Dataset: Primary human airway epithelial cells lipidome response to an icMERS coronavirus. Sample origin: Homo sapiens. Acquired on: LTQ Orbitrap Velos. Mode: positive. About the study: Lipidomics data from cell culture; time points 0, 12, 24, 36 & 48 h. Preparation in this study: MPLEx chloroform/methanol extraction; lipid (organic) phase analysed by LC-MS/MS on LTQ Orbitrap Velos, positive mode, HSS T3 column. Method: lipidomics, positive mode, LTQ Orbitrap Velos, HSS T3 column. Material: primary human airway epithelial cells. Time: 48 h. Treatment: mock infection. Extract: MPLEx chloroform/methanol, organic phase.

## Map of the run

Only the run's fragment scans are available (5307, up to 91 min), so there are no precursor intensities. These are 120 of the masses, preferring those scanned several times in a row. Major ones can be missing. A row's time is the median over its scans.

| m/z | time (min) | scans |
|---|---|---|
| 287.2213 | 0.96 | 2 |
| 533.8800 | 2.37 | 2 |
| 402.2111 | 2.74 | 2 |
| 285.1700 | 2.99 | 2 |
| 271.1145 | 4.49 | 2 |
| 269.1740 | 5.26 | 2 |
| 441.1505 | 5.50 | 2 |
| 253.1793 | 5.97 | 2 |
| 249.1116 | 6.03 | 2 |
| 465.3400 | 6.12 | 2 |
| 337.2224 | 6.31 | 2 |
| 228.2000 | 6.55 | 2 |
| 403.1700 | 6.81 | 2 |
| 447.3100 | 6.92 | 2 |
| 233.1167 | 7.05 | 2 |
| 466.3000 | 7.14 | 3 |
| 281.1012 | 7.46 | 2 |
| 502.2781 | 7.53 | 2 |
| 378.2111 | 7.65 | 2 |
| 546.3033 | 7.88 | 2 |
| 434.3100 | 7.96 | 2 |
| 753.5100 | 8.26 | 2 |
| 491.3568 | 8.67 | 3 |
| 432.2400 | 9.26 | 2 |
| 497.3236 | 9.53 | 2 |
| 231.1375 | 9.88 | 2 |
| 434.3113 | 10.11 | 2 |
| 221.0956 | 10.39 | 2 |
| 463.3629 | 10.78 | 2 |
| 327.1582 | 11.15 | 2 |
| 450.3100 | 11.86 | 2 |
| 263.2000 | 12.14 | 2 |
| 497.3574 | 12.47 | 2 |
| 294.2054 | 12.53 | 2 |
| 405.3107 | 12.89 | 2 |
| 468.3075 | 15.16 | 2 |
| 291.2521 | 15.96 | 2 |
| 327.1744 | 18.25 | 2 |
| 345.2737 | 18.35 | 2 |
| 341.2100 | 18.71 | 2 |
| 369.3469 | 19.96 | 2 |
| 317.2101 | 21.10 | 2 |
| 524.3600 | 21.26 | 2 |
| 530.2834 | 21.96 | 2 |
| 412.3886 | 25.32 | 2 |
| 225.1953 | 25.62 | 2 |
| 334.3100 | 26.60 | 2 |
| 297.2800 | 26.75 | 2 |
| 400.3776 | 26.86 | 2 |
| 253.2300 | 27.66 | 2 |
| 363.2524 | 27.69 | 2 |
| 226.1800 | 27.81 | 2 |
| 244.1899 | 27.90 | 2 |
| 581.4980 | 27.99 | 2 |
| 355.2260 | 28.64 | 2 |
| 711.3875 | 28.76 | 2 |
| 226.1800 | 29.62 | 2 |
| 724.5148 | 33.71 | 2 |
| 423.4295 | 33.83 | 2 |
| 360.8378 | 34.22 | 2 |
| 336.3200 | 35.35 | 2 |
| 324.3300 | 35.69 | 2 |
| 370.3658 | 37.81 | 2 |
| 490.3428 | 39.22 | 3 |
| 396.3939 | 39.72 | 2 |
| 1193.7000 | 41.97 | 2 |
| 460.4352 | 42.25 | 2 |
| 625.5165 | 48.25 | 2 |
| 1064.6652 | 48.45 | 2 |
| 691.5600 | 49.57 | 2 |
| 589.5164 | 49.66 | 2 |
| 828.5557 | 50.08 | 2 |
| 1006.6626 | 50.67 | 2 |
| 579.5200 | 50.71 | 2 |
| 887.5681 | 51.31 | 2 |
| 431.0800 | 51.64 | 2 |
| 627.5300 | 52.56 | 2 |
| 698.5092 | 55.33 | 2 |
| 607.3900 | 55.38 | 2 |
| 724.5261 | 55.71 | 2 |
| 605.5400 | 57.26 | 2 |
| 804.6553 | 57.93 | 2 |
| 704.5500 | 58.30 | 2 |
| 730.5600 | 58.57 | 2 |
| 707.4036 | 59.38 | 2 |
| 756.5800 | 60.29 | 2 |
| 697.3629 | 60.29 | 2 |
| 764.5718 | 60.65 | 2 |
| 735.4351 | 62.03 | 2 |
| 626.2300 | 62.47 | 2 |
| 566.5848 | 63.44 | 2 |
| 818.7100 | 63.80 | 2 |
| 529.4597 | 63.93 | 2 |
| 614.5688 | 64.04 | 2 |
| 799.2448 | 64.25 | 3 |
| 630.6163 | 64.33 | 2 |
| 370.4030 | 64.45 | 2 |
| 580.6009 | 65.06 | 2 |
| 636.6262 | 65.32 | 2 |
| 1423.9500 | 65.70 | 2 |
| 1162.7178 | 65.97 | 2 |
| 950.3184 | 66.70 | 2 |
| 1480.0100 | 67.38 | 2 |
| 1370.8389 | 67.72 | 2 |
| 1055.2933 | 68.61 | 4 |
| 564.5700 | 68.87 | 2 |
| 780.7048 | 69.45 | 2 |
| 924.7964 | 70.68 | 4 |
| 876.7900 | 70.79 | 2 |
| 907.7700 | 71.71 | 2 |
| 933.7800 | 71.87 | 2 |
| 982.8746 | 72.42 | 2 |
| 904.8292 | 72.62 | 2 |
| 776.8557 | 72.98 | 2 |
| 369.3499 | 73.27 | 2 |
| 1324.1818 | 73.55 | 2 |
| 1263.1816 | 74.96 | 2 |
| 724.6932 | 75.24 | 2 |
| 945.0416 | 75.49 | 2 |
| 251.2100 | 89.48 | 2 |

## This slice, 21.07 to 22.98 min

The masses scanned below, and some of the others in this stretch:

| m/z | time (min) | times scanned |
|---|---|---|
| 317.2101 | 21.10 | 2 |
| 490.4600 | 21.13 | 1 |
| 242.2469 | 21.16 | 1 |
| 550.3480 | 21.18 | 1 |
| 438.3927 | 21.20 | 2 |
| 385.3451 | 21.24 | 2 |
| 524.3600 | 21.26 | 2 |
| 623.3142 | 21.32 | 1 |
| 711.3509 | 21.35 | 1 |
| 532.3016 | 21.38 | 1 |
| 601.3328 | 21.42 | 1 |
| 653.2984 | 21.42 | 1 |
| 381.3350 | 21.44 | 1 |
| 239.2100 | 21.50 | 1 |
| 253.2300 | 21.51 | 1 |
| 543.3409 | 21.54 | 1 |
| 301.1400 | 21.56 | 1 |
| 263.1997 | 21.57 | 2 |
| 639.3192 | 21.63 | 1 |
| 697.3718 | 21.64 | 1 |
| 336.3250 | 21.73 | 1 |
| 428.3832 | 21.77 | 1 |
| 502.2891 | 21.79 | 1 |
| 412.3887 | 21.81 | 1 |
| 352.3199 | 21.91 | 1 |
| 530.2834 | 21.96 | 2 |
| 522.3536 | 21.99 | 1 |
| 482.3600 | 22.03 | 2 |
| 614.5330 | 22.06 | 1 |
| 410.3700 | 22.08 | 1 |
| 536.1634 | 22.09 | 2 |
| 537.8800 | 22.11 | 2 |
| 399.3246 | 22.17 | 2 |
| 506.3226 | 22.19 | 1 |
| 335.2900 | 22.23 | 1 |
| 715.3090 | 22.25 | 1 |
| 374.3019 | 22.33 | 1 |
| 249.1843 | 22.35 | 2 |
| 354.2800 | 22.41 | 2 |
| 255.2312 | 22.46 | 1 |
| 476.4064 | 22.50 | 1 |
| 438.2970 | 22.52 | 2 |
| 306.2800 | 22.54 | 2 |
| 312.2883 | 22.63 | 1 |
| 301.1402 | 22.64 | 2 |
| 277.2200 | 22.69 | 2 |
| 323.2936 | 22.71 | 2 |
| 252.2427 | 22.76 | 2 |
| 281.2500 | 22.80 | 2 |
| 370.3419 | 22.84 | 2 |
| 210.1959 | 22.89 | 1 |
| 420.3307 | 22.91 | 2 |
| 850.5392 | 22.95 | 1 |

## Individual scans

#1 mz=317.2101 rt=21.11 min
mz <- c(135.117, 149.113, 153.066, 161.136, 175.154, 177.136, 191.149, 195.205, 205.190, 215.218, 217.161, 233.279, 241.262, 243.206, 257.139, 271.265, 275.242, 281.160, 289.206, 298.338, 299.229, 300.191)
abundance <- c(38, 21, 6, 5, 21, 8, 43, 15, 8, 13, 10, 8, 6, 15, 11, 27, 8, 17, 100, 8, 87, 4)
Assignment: Tentative composition C20H29O3+. Some main peaks are unassigned, so the spectrum may be mixed.

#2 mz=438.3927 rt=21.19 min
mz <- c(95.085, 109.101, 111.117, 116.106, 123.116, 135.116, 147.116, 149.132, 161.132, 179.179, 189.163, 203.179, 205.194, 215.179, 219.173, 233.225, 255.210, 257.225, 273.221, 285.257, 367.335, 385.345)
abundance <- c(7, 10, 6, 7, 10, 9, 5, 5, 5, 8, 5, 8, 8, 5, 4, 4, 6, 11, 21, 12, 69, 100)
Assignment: Ion C27H52NO3+, likely [M+NH4]+ of C27H48O3; structure open.
Chance of each structure for C27H48O3 [M+NH4]+:
  Cholestane-3,5,6-triol, CC(C)CCCC(C)C1CCC2C3CC(O)C4(O)CC(O)CCC4(C)C3CCC12C 0.07
  5beta-Cholestane-3beta,7alpha,25-triol, CC(CCCC(C)(C)O)C1CCC2C3C(O)CC4CC(O)CCC4(C)C3CCC12C 0.04
  5beta-cholestane-3alpha,7alpha,12alpha-triol, CC(C)CCCC(C)C1CCC2C3C(O)CC4CC(O)CCC4(C)C3CC(O)C12C 0.04
  not listed 0.85
Peaks:
  95.085 C7H11+
  109.101 C8H13+
  111.117 C8H15+
  123.116 C9H15+
  135.116 C10H15+
  147.116 C11H15+
  149.132 C11H17+
  161.132 C12H17+
  179.179 C13H23+
  189.163 C14H21+
  203.179 C15H23+
  205.194 C15H25+
  215.179 C16H23+
  233.225 C17H29+
  367.335 C27H43+
  385.345 C27H45O+ (2 H2O + NH3 lost)

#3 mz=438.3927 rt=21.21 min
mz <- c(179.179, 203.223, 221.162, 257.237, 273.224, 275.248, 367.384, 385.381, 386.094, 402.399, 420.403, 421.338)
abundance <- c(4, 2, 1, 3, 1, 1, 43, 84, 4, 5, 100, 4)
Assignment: Composition C27H52NO3+; not identified further. A better scan would help confirm this. Some main peaks are unassigned, so the spectrum may be mixed.

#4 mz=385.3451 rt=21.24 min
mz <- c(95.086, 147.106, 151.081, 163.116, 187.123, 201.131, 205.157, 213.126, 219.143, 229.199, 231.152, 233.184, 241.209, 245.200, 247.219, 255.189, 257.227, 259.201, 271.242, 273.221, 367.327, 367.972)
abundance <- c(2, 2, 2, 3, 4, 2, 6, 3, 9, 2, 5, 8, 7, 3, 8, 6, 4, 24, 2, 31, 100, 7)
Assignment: Elutes with scan 2, and the two masses fit one molecule, C27H48O3, as [M+NH4]+ there and [M+H-2H2O]+ here. So this ion is probably C27H45O+.

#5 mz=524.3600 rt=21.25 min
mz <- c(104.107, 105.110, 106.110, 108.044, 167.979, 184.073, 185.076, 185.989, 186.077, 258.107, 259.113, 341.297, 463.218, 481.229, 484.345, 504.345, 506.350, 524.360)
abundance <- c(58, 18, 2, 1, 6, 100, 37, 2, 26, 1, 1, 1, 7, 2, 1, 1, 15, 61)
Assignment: Tentative composition C26H53NO7P+. The selected precursor is its M+2 isotope peak.

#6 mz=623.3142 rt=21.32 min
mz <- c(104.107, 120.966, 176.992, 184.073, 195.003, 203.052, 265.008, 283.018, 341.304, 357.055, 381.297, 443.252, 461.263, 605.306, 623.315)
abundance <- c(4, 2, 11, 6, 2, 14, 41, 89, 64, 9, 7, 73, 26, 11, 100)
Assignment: Likely the lipid LPI 18:0 (C27H53O12P, [M+Na]+).
Peaks:
  176.992 C3H7NaO5P+
  203.052 C6H12NaO6+
  265.008 C6H11NaO8P+
  283.018 C6H13NaO9P+
  341.304 C21H41O3+
  357.055 C9H19NaO11P+
  381.297 C21H42NaO4+
  443.252 C21H41NaO6P+
  461.263 C21H43NaO7P+
  605.306 C27H51NaO11P+ (H2O lost)
  623.315 C27H53NaO12P+ (precursor)

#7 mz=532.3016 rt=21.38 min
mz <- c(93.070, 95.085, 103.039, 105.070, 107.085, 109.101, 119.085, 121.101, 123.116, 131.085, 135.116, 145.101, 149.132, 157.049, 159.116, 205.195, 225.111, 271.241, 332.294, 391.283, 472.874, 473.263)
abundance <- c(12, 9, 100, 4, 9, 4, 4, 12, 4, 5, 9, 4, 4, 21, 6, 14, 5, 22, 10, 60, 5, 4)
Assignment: Ion C26H47NO8P+, likely [M+H]+ of C26H46NO8P; structure open.
Peaks:
  93.070 C7H9+
  95.085 C7H11+
  103.039 C4H7O3+
  107.085 C8H11+
  109.101 C8H13+
  121.101 C9H13+
  123.116 C9H15+
  131.085 C10H11+
  135.116 C10H15+
  145.101 C11H13+
  157.049 C7H9O4+
  159.116 C12H15+
  205.195 C15H25+
  225.111 C12H17O4+
  271.241 C20H31+
  332.294 C22H38NO+
  391.283 C24H39O4+

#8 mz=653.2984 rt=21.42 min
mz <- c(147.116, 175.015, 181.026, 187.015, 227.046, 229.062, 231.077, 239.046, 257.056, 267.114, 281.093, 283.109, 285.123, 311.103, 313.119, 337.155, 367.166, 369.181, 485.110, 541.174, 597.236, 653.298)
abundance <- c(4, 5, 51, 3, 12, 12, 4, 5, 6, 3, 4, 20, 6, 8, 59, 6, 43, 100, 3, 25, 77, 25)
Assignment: Tentative composition C33H51O9P2+.
Peaks:
  175.015 C6H8O4P+
  181.026 C5H10O5P+
  227.046 C10H12O4P+
  229.062 C10H14O4P+
  239.046 C11H12O4P+
  257.056 C11H14O5P+
  281.093 C14H18O4P+
  283.109 C14H20O4P+
  285.123 C14H22O4P+
  311.103 C15H20O5P+
  313.119 C15H22O5P+
  369.181 C19H30O5P+
  541.174 C25H35O9P2+
  597.236 C29H43O9P2+ (C4H8 lost)
  653.298 C33H51O9P2+ (precursor)

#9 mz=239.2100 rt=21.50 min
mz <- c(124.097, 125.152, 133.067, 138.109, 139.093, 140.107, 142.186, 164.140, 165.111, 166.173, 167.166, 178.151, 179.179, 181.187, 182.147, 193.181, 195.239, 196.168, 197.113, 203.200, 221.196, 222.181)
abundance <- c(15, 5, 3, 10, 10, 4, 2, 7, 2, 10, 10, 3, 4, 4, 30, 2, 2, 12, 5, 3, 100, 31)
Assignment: Tentative composition C14H27N2O+. A better scan would help confirm this.

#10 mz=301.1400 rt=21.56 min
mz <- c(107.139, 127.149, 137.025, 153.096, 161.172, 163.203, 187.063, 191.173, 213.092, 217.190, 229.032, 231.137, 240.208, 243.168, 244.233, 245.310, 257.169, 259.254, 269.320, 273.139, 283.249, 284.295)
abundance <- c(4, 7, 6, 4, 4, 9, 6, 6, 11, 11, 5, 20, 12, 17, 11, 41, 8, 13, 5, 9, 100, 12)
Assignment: Tentative composition C16H22NaO4+. Some main peaks are unassigned, so the spectrum may be mixed.

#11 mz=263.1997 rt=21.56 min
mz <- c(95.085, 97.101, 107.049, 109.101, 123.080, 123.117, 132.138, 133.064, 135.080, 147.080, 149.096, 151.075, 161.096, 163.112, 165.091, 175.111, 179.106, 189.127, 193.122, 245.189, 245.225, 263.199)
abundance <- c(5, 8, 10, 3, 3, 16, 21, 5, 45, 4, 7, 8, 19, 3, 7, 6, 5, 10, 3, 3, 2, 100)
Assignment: Ion C17H27O2+, likely [M+H]+ of C17H26O2; structure open.
Peaks:
  95.085 C7H11+
  97.101 C7H13+
  107.049 C7H7O+
  109.101 C8H13+
  123.080 C8H11O+
  123.117 C9H15+
  133.064 C9H9O+
  135.080 C9H11O+
  147.080 C10H11O+
  149.096 C10H13O+
  151.075 C9H11O2+
  161.096 C11H13O+
  163.112 C11H15O+
  165.091 C10H13O2+ (C7H14 lost)
  175.111 C12H15O+ (C5H12O lost)
  179.106 C11H15O2+ (C6H12 lost)
  189.127 C13H17O+ (C4H10O lost)
  193.122 C12H17O2+ (C5H10 lost)
  245.189 C17H25O+ (H2O lost)
  263.199 C17H27O2+ (precursor)

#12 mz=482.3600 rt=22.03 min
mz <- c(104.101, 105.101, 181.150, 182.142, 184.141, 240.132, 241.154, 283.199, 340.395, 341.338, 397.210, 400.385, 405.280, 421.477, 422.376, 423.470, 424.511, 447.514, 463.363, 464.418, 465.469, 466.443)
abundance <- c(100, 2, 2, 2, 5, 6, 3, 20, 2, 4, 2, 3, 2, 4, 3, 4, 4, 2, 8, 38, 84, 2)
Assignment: Composition C24H53NO6P+; not identified further. A better scan would help confirm this. Some main peaks are unassigned, so the spectrum may be mixed.

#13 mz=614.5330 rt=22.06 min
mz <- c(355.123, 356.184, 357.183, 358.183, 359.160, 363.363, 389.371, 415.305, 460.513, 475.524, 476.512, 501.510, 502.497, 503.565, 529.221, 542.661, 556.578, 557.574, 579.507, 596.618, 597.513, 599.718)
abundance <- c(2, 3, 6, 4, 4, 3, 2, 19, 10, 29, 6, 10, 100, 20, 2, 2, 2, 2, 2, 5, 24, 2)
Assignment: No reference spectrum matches. Tentative formulas, best first: C36H72NO6+, score 0.31.

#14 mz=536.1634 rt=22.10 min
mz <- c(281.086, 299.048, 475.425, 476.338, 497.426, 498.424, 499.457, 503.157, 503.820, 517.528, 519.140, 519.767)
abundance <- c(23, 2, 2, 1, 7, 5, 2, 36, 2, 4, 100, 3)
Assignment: Likely siloxane background ion. A better scan would help confirm this.

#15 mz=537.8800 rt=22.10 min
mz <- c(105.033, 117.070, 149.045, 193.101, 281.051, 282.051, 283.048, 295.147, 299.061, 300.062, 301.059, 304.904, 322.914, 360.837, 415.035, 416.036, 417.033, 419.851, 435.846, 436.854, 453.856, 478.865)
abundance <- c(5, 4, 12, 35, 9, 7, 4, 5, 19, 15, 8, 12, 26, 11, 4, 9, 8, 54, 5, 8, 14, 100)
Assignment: Tentative composition C21H10BrKNO5S2+.
Peaks:
  105.033 C7H5O+

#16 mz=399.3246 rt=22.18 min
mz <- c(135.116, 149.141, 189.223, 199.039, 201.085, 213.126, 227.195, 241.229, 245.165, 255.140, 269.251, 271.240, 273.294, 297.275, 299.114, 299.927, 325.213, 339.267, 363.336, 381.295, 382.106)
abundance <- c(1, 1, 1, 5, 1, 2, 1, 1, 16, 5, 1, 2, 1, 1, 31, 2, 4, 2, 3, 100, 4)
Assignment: Composition C27H43O2+; not identified further. A better scan would help confirm this. Some main peaks are unassigned, so the spectrum may be mixed.

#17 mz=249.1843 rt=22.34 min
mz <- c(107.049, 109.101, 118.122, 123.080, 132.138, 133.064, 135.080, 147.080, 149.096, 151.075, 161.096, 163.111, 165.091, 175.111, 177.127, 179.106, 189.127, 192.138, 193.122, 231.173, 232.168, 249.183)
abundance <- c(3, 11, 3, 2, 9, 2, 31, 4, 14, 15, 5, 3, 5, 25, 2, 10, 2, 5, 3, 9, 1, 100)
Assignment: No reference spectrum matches. Formula: undetermined. Precursor loses H2O to 231.173. By mass alone: 109.101 C8H13+, 107.049 C7H7O+.

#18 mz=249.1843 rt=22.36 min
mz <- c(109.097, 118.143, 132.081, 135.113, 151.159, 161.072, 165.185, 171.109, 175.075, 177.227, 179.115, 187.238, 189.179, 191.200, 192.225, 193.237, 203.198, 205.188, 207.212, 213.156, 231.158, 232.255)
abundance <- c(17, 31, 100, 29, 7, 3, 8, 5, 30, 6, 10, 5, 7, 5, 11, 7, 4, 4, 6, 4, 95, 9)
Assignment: Composition C16H25O2+; not identified further. A better scan would help confirm this. Some main peaks are unassigned, so the spectrum may be mixed.

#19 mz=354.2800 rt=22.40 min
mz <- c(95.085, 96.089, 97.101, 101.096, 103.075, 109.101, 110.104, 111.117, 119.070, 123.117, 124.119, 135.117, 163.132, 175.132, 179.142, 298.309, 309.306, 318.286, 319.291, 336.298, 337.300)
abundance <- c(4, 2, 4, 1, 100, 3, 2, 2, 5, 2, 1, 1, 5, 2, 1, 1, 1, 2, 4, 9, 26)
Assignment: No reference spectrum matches. Formula: undetermined. By mass alone: 119.070 C5H11O3+, 103.075 C5H11O2+.

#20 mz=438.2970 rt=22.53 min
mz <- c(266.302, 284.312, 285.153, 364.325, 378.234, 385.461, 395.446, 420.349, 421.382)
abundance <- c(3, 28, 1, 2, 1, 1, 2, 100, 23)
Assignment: Composition C21H45NO6P+; not identified further. A better scan would help confirm this. Some main peaks are unassigned, so the spectrum may be mixed.

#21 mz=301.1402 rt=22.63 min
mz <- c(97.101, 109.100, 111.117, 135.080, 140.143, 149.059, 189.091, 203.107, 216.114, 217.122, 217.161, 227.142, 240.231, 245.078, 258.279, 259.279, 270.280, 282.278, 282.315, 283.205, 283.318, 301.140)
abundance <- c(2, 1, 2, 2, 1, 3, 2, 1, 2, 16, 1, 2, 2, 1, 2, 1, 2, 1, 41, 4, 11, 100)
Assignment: Tentative composition C16H22NaO4+. Another ion of the same compound would help confirm this.

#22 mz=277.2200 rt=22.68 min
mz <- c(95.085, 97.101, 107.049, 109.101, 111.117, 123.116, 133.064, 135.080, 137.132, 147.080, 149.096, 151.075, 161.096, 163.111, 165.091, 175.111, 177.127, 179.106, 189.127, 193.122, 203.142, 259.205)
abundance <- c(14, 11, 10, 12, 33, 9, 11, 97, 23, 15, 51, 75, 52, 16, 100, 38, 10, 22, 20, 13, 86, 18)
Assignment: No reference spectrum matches. Formula: undetermined.

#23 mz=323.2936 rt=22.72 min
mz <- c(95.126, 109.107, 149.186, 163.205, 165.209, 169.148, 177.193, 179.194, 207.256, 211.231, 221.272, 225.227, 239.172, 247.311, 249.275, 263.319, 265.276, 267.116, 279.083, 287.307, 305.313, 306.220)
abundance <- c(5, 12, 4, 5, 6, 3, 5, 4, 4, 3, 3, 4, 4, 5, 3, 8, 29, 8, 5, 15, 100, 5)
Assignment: Composition C21H39O2+; not identified further. A better scan would help confirm this. Some main peaks are unassigned, so the spectrum may be mixed.

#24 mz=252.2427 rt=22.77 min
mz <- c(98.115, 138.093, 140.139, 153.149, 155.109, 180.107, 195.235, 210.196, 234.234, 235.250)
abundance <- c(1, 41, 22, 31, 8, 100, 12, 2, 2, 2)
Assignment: Composition C15H30N3+; not identified further. A better scan would help confirm this. Some main peaks are unassigned, so the spectrum may be mixed.

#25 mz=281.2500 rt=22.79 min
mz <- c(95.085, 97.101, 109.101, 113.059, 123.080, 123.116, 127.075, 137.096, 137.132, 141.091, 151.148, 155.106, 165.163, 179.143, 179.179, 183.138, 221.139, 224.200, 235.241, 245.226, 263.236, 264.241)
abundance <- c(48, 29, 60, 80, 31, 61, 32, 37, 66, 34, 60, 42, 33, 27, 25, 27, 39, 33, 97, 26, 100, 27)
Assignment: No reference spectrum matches. Formula: undetermined.

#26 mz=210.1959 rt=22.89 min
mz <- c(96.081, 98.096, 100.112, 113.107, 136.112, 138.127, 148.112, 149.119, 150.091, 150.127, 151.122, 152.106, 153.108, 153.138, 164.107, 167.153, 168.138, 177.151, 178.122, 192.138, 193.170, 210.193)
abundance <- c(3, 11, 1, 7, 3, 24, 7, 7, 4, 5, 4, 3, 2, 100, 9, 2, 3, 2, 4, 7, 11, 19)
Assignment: Ion C12H24N3+, likely [M+H]+ of C12H23N3; structure open.
Peaks:
  98.096 C6H12N+
  113.107 C6H13N2+ (C6H11N lost)
  138.127 C9H16N+ (C3H8N2 lost)
  150.127 C10H16N+ (C2H8N2 lost)
  153.138 C9H17N2+ (C3H7N lost)
  193.170 C12H21N2+ (NH3 lost)

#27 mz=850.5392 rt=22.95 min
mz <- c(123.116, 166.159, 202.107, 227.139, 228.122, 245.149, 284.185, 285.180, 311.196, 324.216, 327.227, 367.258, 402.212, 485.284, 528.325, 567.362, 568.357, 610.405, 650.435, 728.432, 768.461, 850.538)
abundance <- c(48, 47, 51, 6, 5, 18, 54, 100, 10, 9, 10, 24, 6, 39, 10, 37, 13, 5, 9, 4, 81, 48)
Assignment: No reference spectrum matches. Formula: undetermined. By mass alone: 166.159 C11H20N+, 123.116 C9H15+.

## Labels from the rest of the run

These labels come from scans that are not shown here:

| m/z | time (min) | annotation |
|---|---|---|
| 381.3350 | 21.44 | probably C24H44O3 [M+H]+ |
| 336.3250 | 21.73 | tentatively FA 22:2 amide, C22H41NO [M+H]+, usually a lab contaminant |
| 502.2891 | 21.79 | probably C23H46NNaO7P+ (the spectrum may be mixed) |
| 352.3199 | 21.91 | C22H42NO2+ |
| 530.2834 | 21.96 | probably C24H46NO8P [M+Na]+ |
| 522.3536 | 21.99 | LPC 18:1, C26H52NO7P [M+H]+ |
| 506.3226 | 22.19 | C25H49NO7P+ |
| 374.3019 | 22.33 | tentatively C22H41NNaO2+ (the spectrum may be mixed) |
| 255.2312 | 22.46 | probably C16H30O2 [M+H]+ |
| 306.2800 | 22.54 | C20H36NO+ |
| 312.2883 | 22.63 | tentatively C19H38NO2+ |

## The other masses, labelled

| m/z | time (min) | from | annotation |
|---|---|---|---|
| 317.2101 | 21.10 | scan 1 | tentatively C20H29O3+ (the spectrum may be mixed) |
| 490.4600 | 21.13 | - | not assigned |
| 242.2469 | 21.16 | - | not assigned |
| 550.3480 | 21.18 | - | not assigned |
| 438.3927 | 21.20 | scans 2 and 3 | probably C27H48O3 [M+NH4]+ |
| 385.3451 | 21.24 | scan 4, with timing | probably [M+H-2H2O]+ of the molecule that gives 438.3927 (C27H48O3) |
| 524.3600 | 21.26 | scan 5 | perhaps an isotope peak of C26H53NO7P+ |
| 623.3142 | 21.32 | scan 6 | likely LPI 18:0, C27H53O12P [M+Na]+ |
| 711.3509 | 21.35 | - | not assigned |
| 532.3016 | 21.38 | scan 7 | probably C26H46NO8P [M+H]+ |
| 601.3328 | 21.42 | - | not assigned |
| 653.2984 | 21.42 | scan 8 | tentatively C33H51O9P2+ |
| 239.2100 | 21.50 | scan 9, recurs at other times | tentatively C14H27N2O+ (perhaps background, or a peak's tail) |
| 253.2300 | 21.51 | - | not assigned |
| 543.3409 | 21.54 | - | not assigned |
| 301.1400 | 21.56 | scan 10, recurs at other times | tentatively C16H22NaO4+ (the spectrum may be mixed) (perhaps background, or a peak's tail) |
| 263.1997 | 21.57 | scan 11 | probably C17H26O2 [M+H]+ |
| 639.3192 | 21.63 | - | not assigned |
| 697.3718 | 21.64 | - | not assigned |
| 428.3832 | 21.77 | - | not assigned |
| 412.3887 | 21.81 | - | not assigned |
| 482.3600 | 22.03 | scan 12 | probably C24H53NO6P+ (the spectrum may be mixed) |
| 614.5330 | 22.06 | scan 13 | not assigned |
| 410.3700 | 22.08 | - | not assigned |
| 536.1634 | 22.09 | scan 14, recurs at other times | probably a siloxane background ion (perhaps background, or a peak's tail) |
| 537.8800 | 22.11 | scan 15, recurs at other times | tentatively C21H10BrKNO5S2+ (perhaps background, or a peak's tail) |
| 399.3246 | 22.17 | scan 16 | probably C27H43O2+ (the spectrum may be mixed) |
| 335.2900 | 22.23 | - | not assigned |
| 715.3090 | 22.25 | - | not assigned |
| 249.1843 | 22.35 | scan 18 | probably C16H25O2+ (the spectrum may be mixed) |
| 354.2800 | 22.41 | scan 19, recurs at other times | not assigned (perhaps background, or a peak's tail) |
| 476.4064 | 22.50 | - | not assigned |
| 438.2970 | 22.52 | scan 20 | probably C21H45NO6P+ (the spectrum may be mixed) |
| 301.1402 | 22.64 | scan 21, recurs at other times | tentatively C16H22NaO4+ (perhaps background, or a peak's tail) |
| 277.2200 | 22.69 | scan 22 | not assigned |
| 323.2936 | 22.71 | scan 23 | probably C21H39O2+ (the spectrum may be mixed) |
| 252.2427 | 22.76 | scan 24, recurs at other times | probably C15H30N3+ (the spectrum may be mixed) (perhaps background, or a peak's tail) |
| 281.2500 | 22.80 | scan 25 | not assigned |
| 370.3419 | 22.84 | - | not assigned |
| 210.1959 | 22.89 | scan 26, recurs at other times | probably C12H23N3 [M+H]+ (perhaps background, or a peak's tail) |
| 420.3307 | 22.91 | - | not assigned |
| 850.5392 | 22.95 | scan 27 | not assigned |

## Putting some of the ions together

- At 21.20 min, 2 masses probably come from one molecule, C27H48O3: 438.3927 [M+NH4]+ and 385.3451 [M+H-2H2O]+.